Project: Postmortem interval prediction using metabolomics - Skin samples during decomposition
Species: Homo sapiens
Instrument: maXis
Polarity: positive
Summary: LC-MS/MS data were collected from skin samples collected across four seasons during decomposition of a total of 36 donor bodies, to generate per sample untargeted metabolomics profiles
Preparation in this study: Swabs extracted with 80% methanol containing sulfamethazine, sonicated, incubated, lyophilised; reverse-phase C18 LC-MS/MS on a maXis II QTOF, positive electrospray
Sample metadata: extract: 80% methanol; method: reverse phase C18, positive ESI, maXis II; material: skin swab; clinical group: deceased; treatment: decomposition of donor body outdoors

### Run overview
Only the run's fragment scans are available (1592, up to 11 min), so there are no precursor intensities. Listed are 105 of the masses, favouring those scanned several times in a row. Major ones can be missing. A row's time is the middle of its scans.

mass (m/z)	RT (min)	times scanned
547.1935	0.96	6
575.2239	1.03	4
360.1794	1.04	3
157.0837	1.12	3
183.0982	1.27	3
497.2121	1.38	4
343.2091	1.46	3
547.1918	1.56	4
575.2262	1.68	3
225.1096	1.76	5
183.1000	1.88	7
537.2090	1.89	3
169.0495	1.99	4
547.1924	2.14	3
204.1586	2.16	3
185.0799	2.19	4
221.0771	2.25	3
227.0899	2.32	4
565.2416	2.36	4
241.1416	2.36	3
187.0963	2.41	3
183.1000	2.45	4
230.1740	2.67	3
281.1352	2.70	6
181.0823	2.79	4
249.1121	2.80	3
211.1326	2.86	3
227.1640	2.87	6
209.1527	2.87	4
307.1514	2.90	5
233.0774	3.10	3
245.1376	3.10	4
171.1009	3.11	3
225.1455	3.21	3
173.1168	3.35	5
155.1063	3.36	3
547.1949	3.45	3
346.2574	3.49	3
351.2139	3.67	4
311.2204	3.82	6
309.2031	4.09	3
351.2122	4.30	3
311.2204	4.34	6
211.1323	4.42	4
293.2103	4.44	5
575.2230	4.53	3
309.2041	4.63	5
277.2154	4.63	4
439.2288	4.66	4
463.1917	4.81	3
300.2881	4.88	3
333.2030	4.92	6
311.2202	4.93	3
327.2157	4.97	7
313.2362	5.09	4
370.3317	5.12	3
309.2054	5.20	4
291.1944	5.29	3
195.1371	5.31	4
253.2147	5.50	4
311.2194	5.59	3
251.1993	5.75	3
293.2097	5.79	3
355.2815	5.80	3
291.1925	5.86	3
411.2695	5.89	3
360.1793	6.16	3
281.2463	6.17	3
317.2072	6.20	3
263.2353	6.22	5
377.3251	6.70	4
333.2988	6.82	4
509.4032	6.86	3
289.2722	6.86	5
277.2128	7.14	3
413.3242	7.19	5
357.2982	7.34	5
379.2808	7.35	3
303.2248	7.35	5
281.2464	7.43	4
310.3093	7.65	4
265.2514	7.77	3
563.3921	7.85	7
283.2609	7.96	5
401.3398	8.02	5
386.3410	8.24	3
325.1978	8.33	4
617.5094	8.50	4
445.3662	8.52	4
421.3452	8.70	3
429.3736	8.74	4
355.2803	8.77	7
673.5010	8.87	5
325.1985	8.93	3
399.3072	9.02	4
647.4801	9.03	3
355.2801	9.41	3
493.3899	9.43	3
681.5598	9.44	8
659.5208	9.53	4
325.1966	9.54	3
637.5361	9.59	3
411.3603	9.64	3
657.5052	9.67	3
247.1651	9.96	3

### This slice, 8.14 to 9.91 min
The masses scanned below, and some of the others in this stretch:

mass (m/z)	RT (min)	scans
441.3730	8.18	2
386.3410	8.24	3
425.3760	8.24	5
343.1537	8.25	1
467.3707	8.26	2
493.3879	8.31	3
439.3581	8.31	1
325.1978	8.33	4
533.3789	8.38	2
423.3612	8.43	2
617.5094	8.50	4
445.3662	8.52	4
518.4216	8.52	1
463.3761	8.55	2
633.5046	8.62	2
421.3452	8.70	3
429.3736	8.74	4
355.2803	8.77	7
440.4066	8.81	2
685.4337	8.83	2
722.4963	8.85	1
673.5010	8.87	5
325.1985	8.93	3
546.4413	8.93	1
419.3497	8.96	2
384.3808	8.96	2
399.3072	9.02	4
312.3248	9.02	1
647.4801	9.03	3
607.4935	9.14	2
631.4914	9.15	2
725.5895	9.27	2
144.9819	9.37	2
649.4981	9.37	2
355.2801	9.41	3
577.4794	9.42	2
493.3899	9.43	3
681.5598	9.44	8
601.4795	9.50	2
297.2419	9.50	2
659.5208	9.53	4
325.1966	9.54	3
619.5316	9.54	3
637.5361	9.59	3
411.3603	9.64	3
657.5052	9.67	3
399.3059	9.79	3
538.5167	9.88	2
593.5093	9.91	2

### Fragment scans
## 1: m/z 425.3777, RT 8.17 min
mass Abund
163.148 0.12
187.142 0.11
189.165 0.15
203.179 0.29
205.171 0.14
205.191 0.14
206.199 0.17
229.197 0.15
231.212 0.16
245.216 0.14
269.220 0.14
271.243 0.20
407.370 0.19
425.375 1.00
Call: Tentative composition C30H49O+.

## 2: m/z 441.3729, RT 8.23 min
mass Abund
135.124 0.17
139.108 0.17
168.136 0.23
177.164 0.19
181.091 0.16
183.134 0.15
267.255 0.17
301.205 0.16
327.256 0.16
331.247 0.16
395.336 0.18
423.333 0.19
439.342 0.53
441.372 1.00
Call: Tentative composition C30H49O2+. A better scan would help confirm this. Much of the strong signal is not assigned to this ion.

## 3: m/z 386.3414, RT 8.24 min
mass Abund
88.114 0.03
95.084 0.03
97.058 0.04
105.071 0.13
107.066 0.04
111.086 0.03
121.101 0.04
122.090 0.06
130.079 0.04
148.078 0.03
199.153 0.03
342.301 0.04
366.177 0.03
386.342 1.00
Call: Composition C26H44NO+; not identified further. A better scan would help confirm this.

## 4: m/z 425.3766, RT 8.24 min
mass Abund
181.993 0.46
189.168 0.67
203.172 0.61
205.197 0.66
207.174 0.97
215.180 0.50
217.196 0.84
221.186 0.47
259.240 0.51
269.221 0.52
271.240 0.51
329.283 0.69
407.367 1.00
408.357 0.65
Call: Tentative formulas, best first: C30H49O+ 0.80; C25H49N2O3+ 0.19. Mass differences fit H2O to 407.367.

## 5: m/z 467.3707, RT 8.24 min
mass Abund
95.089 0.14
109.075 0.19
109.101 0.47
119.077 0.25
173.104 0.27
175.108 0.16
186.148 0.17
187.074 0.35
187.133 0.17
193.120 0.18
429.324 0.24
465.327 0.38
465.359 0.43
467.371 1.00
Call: Tentative composition C28H51O5+. This ion alone may not settle the call.

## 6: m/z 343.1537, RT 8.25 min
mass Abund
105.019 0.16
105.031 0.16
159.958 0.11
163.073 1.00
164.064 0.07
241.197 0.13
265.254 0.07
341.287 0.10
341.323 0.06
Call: Composition C20H23O5+; not identified further. A better scan would help confirm this. Much of the strong signal is not assigned to this ion.

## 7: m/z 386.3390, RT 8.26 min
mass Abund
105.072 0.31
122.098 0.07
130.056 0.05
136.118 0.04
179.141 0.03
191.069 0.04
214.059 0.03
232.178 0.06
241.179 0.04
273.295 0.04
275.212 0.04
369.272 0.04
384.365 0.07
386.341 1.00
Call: Composition C26H44NO+; not identified further. A better scan would help confirm this.

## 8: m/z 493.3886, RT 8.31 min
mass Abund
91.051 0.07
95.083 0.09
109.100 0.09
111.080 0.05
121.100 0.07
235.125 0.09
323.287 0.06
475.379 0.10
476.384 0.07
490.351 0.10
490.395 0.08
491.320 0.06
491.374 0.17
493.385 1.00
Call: Mass differences fit H2O to 475.379.

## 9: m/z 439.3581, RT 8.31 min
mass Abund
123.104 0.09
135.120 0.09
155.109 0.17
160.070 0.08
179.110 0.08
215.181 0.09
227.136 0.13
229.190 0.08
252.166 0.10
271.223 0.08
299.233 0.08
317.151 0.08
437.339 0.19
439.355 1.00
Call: Tentative composition C30H47O2+. A better scan would help confirm this.

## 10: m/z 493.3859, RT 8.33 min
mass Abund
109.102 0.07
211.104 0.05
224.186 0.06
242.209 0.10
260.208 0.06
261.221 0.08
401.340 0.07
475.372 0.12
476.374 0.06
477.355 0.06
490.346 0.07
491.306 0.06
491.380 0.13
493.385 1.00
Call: Tentative composition C30H53O5+. This ion alone may not settle the call.

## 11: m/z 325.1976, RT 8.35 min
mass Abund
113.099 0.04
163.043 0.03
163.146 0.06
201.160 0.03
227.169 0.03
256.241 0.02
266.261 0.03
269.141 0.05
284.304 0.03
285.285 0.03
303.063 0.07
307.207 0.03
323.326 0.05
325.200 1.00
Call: Mass differences fit C6H10O5 to 163.146.

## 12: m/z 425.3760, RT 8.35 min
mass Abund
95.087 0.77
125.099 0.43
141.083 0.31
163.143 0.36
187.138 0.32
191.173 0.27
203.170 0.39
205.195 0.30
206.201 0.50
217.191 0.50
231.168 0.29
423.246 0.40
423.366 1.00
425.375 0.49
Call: Tentative composition C30H49O+. Much of the strong signal is not assigned to this ion.

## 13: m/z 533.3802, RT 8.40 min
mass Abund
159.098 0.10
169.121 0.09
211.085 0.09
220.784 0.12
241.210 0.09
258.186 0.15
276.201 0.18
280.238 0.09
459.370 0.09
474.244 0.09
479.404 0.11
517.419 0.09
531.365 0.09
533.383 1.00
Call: Tentative composition C30H54NaO6+. This ion alone may not settle the call.

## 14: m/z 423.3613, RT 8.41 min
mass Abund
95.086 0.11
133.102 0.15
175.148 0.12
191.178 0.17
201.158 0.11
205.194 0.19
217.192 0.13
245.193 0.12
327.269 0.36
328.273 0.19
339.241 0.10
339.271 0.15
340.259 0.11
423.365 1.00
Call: Tentative composition C30H47O+.

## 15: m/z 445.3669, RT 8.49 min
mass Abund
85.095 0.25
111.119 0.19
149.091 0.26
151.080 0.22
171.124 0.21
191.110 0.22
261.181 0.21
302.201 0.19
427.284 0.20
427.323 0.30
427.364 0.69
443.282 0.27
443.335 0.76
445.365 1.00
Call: Tentative composition C29H49O3+. A better scan would help confirm this. Much of the strong signal is not assigned to this ion.

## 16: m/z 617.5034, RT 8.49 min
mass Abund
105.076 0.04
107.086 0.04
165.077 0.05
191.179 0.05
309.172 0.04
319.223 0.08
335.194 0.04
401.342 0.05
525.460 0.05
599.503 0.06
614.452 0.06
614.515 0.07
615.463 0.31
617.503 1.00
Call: Low-mass fragments fit 107.086 C8H11+.

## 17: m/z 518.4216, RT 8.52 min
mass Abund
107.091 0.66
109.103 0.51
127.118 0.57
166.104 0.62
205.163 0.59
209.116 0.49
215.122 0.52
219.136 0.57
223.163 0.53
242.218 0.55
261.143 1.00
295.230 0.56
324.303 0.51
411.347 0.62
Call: Tentative composition C30H57NNaO4+. This ion alone may not settle the call.

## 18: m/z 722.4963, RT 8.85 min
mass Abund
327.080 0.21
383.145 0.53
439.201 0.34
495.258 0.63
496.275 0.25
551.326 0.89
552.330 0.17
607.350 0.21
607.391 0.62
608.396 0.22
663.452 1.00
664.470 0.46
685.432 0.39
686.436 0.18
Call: Tentative formulas, best first: C37H73NO10P+ 0.12.

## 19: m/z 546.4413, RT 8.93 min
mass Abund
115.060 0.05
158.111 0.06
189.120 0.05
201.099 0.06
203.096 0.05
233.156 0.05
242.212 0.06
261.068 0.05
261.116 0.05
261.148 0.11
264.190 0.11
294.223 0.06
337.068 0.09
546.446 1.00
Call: Tentative composition C32H61NNaO4+. This ion alone may not settle the call.

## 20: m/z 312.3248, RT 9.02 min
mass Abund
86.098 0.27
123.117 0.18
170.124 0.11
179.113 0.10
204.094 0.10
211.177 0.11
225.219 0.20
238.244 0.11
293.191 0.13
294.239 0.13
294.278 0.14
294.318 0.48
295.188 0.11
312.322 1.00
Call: Tentative formulas, best first: C20H42NO+ 0.18. Low-mass fragments fit 86.098 C5H12N+. Often a marker: 86.098 (leucine or isoleucine immonium); isomers are possible.

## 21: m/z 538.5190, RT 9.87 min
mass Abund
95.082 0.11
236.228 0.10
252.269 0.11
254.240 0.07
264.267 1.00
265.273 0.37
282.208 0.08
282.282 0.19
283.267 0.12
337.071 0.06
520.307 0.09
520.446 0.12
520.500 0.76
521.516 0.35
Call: Fragments are those of a ceramide. Mass fits Cer 18:1;O2/16:0, C34H67NO3, as [M+H]+.

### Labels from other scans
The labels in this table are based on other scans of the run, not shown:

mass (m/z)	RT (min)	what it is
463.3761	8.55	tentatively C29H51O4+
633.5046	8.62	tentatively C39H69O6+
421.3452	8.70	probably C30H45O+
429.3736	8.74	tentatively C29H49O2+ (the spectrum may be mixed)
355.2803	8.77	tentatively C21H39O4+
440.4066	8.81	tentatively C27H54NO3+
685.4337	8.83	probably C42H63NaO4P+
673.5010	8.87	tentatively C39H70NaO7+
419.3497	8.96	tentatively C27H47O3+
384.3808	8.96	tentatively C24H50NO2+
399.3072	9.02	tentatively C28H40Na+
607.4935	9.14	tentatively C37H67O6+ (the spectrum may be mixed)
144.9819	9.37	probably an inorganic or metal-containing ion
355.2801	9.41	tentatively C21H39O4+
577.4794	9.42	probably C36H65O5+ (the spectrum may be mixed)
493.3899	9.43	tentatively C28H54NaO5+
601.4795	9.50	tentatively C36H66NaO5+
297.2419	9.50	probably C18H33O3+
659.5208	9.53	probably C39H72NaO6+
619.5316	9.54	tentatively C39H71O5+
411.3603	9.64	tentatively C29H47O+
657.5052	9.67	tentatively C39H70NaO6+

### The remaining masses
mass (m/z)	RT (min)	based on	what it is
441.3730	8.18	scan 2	tentatively C30H49O2+ (the spectrum may be mixed)
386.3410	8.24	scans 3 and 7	probably C26H44NO+
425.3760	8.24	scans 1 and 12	tentatively C30H49O+
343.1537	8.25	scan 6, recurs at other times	probably C20H23O5+ (the spectrum may be mixed) (perhaps background, or a peak's tail)
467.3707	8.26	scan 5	tentatively C28H51O5+
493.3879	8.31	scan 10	tentatively C30H53O5+
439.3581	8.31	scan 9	tentatively C30H47O2+
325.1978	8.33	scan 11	unassigned
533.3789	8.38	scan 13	tentatively C30H54NaO6+
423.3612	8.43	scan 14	tentatively C30H47O+
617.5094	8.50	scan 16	unassigned
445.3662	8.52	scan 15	tentatively C29H49O3+ (the spectrum may be mixed)
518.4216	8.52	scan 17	tentatively C30H57NNaO4+
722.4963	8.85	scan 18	unassigned
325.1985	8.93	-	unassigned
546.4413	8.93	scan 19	tentatively C32H61NNaO4+
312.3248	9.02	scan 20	unassigned
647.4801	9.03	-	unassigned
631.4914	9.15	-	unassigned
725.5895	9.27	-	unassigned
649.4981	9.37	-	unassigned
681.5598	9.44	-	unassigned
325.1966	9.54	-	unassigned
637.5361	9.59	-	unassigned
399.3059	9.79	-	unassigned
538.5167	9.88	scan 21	Cer 18:1;O2/16:0, C34H67NO3 [M+H]+
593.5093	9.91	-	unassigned